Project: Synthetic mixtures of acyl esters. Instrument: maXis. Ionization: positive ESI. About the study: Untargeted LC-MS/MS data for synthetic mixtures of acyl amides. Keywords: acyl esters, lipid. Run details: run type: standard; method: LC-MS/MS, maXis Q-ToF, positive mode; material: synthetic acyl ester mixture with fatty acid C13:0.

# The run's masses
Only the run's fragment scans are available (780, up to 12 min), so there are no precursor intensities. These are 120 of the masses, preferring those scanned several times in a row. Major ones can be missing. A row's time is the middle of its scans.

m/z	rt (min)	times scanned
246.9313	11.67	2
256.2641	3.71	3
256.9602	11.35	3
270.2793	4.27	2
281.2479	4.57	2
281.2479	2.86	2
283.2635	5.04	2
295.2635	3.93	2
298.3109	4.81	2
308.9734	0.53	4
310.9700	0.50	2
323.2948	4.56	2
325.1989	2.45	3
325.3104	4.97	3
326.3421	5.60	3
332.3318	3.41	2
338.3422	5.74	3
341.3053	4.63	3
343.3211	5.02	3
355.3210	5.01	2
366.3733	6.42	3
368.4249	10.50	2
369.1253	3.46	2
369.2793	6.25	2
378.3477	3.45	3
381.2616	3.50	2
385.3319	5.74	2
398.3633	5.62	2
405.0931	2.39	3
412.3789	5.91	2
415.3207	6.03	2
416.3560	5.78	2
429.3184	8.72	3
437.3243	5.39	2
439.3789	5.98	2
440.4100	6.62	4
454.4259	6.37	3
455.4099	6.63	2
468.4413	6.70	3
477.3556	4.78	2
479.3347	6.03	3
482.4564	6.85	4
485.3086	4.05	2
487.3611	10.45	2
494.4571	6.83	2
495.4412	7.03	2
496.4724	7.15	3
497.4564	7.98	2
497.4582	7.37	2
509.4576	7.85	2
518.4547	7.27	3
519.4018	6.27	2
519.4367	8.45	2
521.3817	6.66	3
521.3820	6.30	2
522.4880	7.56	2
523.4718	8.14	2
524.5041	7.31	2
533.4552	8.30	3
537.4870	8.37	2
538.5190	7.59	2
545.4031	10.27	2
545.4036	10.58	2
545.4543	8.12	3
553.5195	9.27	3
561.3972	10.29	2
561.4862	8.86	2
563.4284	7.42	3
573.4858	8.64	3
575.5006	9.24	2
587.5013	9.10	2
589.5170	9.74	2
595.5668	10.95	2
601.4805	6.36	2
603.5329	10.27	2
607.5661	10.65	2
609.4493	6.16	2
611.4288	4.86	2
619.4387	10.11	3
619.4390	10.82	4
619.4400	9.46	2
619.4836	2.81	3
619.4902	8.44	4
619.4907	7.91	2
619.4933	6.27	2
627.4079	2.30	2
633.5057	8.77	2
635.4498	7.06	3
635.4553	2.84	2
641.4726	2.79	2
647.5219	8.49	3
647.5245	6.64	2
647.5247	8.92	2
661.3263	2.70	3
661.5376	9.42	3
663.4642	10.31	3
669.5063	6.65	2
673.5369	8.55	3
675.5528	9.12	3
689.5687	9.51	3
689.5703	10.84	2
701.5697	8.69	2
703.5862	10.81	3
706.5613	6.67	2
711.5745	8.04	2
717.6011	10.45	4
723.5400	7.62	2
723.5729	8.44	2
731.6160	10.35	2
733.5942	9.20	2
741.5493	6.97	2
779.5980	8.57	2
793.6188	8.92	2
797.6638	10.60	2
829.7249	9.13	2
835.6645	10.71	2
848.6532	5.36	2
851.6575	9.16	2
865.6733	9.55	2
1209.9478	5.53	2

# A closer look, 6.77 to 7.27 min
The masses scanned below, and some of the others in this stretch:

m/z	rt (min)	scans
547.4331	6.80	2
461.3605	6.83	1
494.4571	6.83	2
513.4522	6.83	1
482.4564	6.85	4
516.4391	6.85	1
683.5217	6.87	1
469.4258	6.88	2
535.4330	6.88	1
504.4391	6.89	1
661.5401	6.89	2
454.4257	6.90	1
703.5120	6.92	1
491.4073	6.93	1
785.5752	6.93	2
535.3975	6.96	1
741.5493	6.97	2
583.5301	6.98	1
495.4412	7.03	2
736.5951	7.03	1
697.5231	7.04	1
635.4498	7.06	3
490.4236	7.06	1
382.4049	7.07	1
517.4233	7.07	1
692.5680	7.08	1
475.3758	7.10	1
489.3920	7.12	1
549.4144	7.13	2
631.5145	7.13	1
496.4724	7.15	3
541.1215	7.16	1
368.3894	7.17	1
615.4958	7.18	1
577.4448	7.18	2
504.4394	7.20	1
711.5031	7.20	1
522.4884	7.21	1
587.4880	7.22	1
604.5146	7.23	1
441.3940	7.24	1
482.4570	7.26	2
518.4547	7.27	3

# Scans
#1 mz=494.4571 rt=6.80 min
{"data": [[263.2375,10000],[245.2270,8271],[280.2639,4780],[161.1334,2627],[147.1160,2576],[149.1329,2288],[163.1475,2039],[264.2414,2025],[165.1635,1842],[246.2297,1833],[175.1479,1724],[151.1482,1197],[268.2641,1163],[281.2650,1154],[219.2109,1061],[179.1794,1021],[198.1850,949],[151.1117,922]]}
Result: C31H60NO3+; most likely C31H59NO3 as [M+H]+. No structure assigned. (p = 0.85).
Structure candidates for C31H59NO3 [M+H]+, most likely first: 0.13 CCCCCCCCCCCCC(=O)OC(CC=CCCCCCCCC(N)=O)CCCCCC (in silico) | 0.87 not listed
Annotated peaks: 147.1160: C11H15+ | 149.1329: C11H17+ | 151.1117: C10H15O+ | 151.1482: C11H19+ | 163.1475: C12H19+ | 165.1635: C12H21+ | 175.1479: C13H19+ | 179.1794: C13H23+ | 198.1850: C12H24NO+ | 219.2109: C16H27+ | 245.2270: C18H29+ | 263.2375: C18H31O+ | 268.2641: C17H34NO+ | 280.2639: C18H34NO+

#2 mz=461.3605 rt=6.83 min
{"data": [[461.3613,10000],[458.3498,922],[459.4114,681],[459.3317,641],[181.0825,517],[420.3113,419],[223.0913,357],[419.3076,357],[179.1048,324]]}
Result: Ion formula probably C27H50NaO4+. This ion alone may not settle the call.

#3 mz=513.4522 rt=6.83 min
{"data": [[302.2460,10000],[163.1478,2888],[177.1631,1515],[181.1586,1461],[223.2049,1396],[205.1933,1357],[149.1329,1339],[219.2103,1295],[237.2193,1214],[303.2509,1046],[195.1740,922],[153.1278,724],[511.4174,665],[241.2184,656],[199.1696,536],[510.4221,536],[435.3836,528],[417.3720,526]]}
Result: C31H61O5+; most likely C31H60O5 as [M+H]+. No structure assigned. (p = 0.79). Likely class: Fatty Acyls.
Annotated peaks: 149.1329: C11H17+ | 153.1278: C10H17O+ | 163.1478: C12H19+ | 177.1631: C13H21+ | 181.1586: C12H21O+ | 195.1740: C13H23O+ | 199.1696: C12H23O2+ | 219.2103: C16H27+ | 223.2049: C15H27O+ | 417.3720: C28H49O2+ | 435.3836: C28H51O3+

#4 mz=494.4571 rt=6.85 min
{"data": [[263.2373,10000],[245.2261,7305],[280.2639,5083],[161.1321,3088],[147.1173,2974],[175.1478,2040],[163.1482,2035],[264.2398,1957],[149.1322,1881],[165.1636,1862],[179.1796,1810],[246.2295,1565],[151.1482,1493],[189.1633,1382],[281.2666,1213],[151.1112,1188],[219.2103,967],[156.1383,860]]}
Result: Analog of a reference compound (CCCCCCCCCCCCC(=O)OC(CC=CCCCCCCCC(=O)O)CCCCCC); mass difference -0.9840, +HN -O. 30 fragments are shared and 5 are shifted. Formula C31H59NO3, [M+H]+. Reads as O replaced by NH (such as acid to amide). The formula is firmer than the structure.
Annotated peaks: 147.1173: C11H15+ | 149.1322: C11H17+ | 151.1112: C10H15O+ | 151.1482: C11H19+ | 161.1321: C12H17+ | 163.1482: C12H19+ | 165.1636: C12H21+ | 175.1478: C13H19+ | 179.1796: C13H23+ | 189.1633: C14H21+ | 219.2103: C16H27+ | 245.2261: C18H29+ | 263.2373: C18H31O+ | 280.2639: C18H34NO+

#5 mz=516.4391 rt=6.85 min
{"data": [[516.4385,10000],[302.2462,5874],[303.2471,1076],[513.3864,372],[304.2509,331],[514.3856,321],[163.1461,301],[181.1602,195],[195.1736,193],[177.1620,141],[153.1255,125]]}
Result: Appears at about the same time as scan 1, and together they fit one molecule, C31H59NO3, as [M+H]+ there and [M+Na]+ here. The ion is then C31H59NNaO3+.
Annotated peaks: 302.2462: C18H33NNaO+ | 516.4385: C31H59NNaO3+ (precursor)

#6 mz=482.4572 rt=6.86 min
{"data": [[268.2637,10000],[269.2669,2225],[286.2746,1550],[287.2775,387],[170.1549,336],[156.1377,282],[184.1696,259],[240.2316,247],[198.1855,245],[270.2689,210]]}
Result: C30H60NO3+; most likely C30H59NO3 as [M+H]+. No structure assigned. (p = 0.78).
Annotated peaks: 268.2637: C17H34NO+ | 286.2746: C17H36NO2+ (C13H24O lost)

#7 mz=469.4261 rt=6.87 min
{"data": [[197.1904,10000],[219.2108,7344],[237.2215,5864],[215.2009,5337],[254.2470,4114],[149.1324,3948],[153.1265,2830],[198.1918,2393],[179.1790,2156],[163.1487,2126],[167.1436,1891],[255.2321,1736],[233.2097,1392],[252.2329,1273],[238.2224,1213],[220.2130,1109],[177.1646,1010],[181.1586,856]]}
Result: Putatively 3-hydroxy palmitic acid-C13:0 (C29H56O4, [M+H]+): CCCCCCCCCCCCCC(CC(=O)O)OC(=O)CCCCCCCCCCCC Chain isomers are possible.
Annotated peaks: 149.1324: C11H17+ | 153.1265: C10H17O+ | 163.1487: C12H19+ | 167.1436: C11H19O+ | 177.1646: C13H21+ | 179.1790: C13H23+ | 181.1586: C12H21O+ | 197.1904: C13H25O+ | 215.2009: C13H27O2+ | 219.2108: C16H27+ | 237.2215: C16H29O+ | 255.2321: C16H31O2+

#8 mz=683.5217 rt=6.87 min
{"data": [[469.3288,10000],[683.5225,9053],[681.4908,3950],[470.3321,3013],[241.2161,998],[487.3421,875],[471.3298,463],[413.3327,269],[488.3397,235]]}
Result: Tentatively cholic acid-C17:0, CCCCCCCCCCCCCCCCC(=O)OC1CCC2(C)C(C1)CC(O)C1C2CC(O)C2(C)C(C(C)CCC(=O)O)CCC12 or a related isomer (C41H72O6, [M+Na]+). This ion alone may not settle the call. (p = 0.63).
Annotated peaks: 241.2161: C15H29O2+ | 469.3288: C28H46NaO4+ | 487.3421: C30H47O5+ | 683.5225: C41H72NaO6+ (precursor)

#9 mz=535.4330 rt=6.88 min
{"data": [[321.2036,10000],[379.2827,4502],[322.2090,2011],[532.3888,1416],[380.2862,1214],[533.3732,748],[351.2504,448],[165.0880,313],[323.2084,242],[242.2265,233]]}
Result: Appears at about the same time as scan 3, and the two masses fit one molecule, C31H60O5, as [M+H]+ there and [M+Na]+ here. So this ion is probably C31H60NaO5+.
Annotated peaks: 321.2036: C17H30NaO4+ | 351.2504: C19H36NaO4+ (C12H24O lost) | 379.2827: C21H40NaO4+ (C10H20O lost)

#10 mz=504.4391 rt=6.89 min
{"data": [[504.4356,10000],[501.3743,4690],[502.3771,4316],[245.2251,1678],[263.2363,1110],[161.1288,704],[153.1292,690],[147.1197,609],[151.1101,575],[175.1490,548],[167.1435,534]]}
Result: Appears at about the same time as scan 6, and the two masses fit one molecule, C30H59NO3, as [M+H]+ there and [M+Na]+ here. The ion is then C30H59NNaO3+.

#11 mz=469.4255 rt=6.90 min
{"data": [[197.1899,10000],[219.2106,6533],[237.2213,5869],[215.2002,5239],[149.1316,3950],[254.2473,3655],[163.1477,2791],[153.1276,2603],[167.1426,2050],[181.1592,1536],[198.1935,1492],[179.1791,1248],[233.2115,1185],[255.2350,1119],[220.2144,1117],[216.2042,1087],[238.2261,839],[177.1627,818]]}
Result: C29H56O4, seen as [M+H]+. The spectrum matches 3-hydroxy palmitic acid-C13:0, CCCCCCCCCCCCCC(CC(=O)O)OC(=O)CCCCCCCCCCCC (MSI level 2). Branching and double-bond position are not determined by this spectrum.
Annotated peaks: 149.1316: C11H17+ | 153.1276: C10H17O+ | 163.1477: C12H19+ | 167.1426: C11H19O+ | 177.1627: C13H21+ | 179.1791: C13H23+ | 181.1592: C12H21O+ | 197.1899: C13H25O+ | 215.2002: C13H27O2+ | 219.2106: C16H27+ | 233.2115: C13H29O3+ | 237.2213: C16H29O+

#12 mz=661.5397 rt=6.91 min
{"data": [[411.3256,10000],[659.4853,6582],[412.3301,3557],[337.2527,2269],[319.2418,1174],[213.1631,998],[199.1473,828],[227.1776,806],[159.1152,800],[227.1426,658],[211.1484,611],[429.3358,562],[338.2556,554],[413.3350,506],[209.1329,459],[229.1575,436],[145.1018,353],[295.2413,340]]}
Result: Appears at about the same time as scan 8, and the two masses fit one molecule, C41H72O6, as [M+Na]+ there and [M+H]+ here. The ion is then C41H73O6+.

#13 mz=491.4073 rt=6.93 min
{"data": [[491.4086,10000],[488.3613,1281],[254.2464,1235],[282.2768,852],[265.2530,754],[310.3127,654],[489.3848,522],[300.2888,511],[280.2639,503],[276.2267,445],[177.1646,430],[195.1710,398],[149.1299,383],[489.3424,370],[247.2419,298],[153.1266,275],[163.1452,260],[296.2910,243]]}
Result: Comes out with scan 7, and the two masses fit one molecule, C29H56O4, as [M+H]+ there and [M+Na]+ here. So this ion is probably C29H56NaO4+.

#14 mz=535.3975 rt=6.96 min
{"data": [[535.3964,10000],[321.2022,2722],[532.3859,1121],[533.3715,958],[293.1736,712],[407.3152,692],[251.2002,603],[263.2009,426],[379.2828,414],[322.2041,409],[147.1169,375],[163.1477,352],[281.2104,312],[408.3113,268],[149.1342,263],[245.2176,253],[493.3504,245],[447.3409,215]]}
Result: Composition C30H56NaO6+; not identified further. A better scan would help confirm this.

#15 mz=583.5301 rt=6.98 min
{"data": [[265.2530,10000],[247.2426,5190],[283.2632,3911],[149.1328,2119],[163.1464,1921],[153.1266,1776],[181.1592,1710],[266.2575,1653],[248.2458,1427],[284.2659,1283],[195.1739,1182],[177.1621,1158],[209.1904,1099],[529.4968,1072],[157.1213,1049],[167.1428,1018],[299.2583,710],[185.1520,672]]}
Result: Tentatively 12-(12-hydroxyoctadecanoyloxy)octadecanoic acid, CCCCCCC(O)CCCCCCCCCCC(=O)OC(CCCCCC)CCCCCCCCCCC(=O)O or a related isomer (C36H70O5, [M+H]+). (p = 0.52). Likely class: Fatty Acyls.
Structure candidates for C36H70O5 [M+H]+, most likely first: 0.23 12-(12-hydroxyoctadecanoyloxy)octadecanoic acid, CCCCCCC(O)CCCCCCCCCCC(=O)OC(CCCCCC)CCCCCCCCCCC(=O)O | 0.08 12-(7-hydroxyoctadecanoyloxy)octadecanoic acid, CCCCCCCCCCCC(O)CCCCCC(=O)OC(CCCCCC)CCCCCCCCCCC(=O)O | 0.08 2-(12-hydroxyoctadecanoyloxy)octadecanoic acid, CCCCCCCCCCCCCCCCC(OC(=O)CCCCCCCCCCC(O)CCCCCC)C(=O)O | 0.04 2-(18-hydroxyoctadecanoyloxy)octadecanoic acid, CCCCCCCCCCCCCCCCC(OC(=O)CCCCCCCCCCCCCCCCCO)C(=O)O | 0.57 not listed
Annotated peaks: 149.1328: C11H17+ | 153.1266: C10H17O+ | 157.1213: C9H17O2+ | 167.1428: C11H19O+ | 181.1592: C12H21O+ | 195.1739: C13H23O+ | 209.1904: C14H25O+ | 247.2426: C18H31+ | 265.2530: C18H33O+ | 283.2632: C18H35O2+ | 299.2583: C18H35O3+ | 529.4968: C36H65O2+ (3 H2O lost)

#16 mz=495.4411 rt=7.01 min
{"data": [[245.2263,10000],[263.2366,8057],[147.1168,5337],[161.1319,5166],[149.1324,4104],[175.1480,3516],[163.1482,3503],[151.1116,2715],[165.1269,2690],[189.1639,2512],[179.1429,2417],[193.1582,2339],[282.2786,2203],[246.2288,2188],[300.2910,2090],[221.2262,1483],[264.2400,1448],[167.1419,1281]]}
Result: Composition C31H59O4+; not identified further. (p = 1.00). Likely class: Fatty Acyls.
Annotated peaks: 147.1168: C11H15+ | 149.1324: C11H17+ | 151.1116: C10H15O+ | 161.1319: C12H17+ | 163.1482: C12H19+ | 165.1269: C11H17O+ | 175.1480: C13H19+ | 179.1429: C12H19O+ | 189.1639: C14H21+ | 193.1582: C13H21O+ | 221.2262: C16H29+ | 245.2263: C18H29+ | 263.2366: C18H31O+

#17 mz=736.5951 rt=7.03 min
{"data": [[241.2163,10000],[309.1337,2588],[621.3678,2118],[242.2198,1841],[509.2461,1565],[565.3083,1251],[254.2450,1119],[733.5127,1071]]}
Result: Ranked ion formulas (unconfirmed): C40H82NO10+ 0.20.

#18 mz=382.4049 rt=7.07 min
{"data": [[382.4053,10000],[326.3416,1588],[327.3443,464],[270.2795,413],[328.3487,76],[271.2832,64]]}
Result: C25H52NO+; most likely C25H51NO as [M+H]+. No structure assigned. (p = 0.94).
Annotated peaks: 270.2795: C17H36NO+ (C8H16 lost) | 326.3416: C21H44NO+ (C4H8 lost) | 382.4053: C25H52NO+ (precursor)

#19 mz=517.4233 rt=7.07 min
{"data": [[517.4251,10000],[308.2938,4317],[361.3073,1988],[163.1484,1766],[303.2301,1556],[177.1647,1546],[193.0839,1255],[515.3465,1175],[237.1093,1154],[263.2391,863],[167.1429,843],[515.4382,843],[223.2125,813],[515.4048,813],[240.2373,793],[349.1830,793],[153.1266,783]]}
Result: C31H58NaO4+; most likely C31H58O4 as [M+Na]+. No structure assigned. (p = 0.91). Likely class: Fatty Acyls. This ion alone may not settle the call.
Annotated peaks: 153.1266: C10H17O+ | 163.1484: C12H19+ | 167.1429: C11H19O+ | 177.1647: C13H21+ | 193.0839: C9H14NaO3+ | 237.1093: C11H18NaO4+ | 303.2301: C18H32NaO2+ | 361.3073: C22H42NaO2+ (C9H16O2 lost) | 517.4251: C31H58NaO4+ (precursor)

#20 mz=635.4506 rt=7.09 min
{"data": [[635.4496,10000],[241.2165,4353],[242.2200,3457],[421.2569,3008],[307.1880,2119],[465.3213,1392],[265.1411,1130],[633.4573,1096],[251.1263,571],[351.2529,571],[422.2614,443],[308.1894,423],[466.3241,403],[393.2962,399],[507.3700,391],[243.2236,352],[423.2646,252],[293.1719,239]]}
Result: Ion formula probably C35H64NaO8+. (p = 0.64).
Annotated peaks: 241.2165: C15H29O2+ | 265.1411: C13H22NaO4+ | 293.1719: C15H26NaO4+ | 307.1880: C16H28NaO4+ | 351.2529: C21H35O4+ | 393.2962: C22H42NaO4+ | 421.2569: C22H38NaO6+ | 465.3213: C27H45O6+ | 635.4496: C35H64NaO8+ (precursor)

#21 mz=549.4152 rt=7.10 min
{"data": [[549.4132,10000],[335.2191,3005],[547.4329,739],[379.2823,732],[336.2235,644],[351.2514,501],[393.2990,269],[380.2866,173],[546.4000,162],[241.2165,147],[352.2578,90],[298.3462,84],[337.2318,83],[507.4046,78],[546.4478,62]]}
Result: C31H58NaO6+; most likely C31H58O6 as [M+Na]+. No structure assigned. A better scan would help confirm this. (p = 0.73).
Annotated peaks: 241.2165: C15H29O2+ | 335.2191: C18H32NaO4+ | 351.2514: C19H36NaO4+ (C12H22O2 lost) | 379.2823: C21H40NaO4+ (C10H18O2 lost) | 393.2990: C24H41O4+ | 549.4132: C31H58NaO6+ (precursor)

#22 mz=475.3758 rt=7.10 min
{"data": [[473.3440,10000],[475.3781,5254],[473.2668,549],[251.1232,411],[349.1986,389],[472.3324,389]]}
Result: Composition C28H52NaO4+; not identified further. This ion alone may not settle the call. Much of the strong signal is not assigned to this ion.

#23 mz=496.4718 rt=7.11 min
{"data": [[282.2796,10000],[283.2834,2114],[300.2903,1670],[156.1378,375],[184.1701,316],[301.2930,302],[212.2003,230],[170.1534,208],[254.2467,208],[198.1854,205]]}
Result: C31H62NO3+; most likely C31H61NO3 as [M+H]+. No structure assigned. (p = 0.94).
Annotated peaks: 282.2796: C18H36NO+ | 300.2903: C18H38NO2+ (C13H24O lost)

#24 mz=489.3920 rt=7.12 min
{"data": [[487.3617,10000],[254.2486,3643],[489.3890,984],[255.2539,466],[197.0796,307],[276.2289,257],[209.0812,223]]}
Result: Composition C29H54NaO4+; not identified further. This ion alone may not settle the call. Much of the strong signal is not assigned to this ion.

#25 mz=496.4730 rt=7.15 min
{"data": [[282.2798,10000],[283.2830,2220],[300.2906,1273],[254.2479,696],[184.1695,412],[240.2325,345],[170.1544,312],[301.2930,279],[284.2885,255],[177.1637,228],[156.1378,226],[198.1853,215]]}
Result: C31H62NO3+; most likely C31H61NO3 as [M+H]+. No structure assigned. (p = 0.94). Likely class: Fatty Acyls.
Annotated peaks: 184.1695: C11H22NO+ | 254.2479: C16H32NO+ | 282.2798: C18H36NO+

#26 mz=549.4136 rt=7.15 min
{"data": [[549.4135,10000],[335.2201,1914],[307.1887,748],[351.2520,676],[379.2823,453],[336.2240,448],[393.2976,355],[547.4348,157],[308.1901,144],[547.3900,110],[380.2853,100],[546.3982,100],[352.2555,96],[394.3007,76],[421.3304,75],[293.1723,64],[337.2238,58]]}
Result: C31H58NaO6+; most likely C31H58O6 as [M+Na]+. No structure assigned. (p = 0.92). Likely class: Glycerolipids. A better scan would help confirm this.
Annotated peaks: 307.1887: C16H28NaO4+ | 335.2201: C18H32NaO4+ | 351.2520: C21H35O4+ | 379.2823: C21H40NaO4+ (C10H18O2 lost) | 393.2976: C22H42NaO4+ (C9H16O2 lost) | 549.4135: C31H58NaO6+ (precursor)

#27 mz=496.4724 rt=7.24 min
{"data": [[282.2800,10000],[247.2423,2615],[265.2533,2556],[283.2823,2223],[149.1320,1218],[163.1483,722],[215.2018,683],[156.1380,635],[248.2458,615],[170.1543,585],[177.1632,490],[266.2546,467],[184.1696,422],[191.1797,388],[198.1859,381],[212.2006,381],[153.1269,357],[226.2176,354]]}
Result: C31H62NO3+; most likely C31H61NO3 as [M+H]+. No structure assigned. (p = 0.72).
Annotated peaks: 149.1320: C11H17+ | 156.1380: C9H18NO+ | 163.1483: C12H19+ | 170.1543: C10H20NO+ | 177.1632: C13H21+ | 184.1696: C11H22NO+ | 247.2423: C18H31+ | 265.2533: C18H33O+ | 282.2800: C18H36NO+

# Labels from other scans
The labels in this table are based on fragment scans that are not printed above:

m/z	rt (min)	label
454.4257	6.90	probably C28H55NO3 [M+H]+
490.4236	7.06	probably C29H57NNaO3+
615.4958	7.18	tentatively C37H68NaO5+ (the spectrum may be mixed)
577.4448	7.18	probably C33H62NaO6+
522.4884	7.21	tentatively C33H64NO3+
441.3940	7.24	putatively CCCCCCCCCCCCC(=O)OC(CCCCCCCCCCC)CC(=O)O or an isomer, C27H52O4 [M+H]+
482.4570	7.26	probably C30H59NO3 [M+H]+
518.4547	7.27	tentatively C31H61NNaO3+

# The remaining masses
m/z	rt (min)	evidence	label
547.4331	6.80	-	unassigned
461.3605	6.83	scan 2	tentatively C27H50NaO4+
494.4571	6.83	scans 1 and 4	probably C31H59NO3 [M+H]+
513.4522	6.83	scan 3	probably C31H60O5 [M+H]+
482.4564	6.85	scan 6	probably C30H59NO3 [M+H]+
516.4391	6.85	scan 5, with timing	probably [M+Na]+ of the molecule that gives 494.4571 (C31H59NO3)
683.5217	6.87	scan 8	tentatively cholic acid-C17:0 or an isomer, C41H72O6 [M+Na]+
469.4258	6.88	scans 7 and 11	putatively 3-hydroxy palmitic acid-C13:0 or an isomer, C29H56O4 [M+H]+
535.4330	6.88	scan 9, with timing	probably [M+Na]+ of the molecule that gives 513.4522 (C31H60O5)
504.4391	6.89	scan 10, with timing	probably [M+Na]+ of the molecule that gives 482.4564 (C30H59NO3)
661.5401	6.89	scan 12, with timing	probably [M+H]+ of the molecule that gives 683.5217 (tentatively cholic acid-C17:0 or an isomer)
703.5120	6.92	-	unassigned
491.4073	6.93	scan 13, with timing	probably [M+Na]+ of the molecule that gives 469.4258 (putatively 3-hydroxy palmitic acid-C13:0 or an isomer)
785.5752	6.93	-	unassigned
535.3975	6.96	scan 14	probably C30H56NaO6+
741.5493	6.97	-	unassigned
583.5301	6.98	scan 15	tentatively 12-(12-hydroxyoctadecanoyloxy)octadecanoic acid or an isomer, C36H70O5 [M+H]+, usually a lab contaminant
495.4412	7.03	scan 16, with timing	probably [M+H]+ of the molecule that gives 517.4233 (C31H58O4)
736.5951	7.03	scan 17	unassigned
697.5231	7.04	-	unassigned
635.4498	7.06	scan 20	tentatively C35H64NaO8+
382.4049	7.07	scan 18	probably C25H51NO [M+H]+
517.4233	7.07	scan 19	probably C31H58O4 [M+Na]+
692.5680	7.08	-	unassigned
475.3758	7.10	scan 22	probably C28H52NaO4+ (the spectrum may be mixed)
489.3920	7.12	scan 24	probably C29H54NaO4+ (the spectrum may be mixed)
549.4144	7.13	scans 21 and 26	probably C31H58O6 [M+Na]+
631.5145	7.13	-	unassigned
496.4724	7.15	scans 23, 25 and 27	probably C31H61NO3 [M+H]+
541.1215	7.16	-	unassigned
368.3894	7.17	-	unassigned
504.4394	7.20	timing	probably [M+Na]+ of the molecule that gives 482.4570 (C30H59NO3)
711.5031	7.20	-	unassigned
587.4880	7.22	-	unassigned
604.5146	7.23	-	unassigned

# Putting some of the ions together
- At 6.83 min, 2 masses probably come from one molecule, C31H59NO3: 494.4571 [M+H]+ and 516.4391 [M+Na]+.
- At 6.83 min, 2 masses probably come from one molecule, C31H60O5: 513.4522 [M+H]+ and 535.4330 [M+Na]+.
- At 6.85 min, 2 masses probably come from one molecule, C30H59NO3: 482.4564 [M+H]+ and 504.4391 [M+Na]+.
- At 6.87 min, 2 masses probably come from one molecule, tentatively cholic acid-C17:0 or an isomer (C41H72O6): 683.5217 [M+Na]+ and 661.5401 [M+H]+.
- At 6.88 min, 2 masses probably come from one molecule, putatively 3-hydroxy palmitic acid-C13:0 or an isomer (C29H56O4): 469.4258 [M+H]+ and 491.4073 [M+Na]+.
- At 7.07 min, 2 masses probably come from one molecule, C31H58O4: 517.4233 [M+Na]+ and 495.4412 [M+H]+.
- At 7.26 min, 2 masses probably come from one molecule, C30H59NO3: 482.4570 [M+H]+ and 504.4394 [M+Na]+.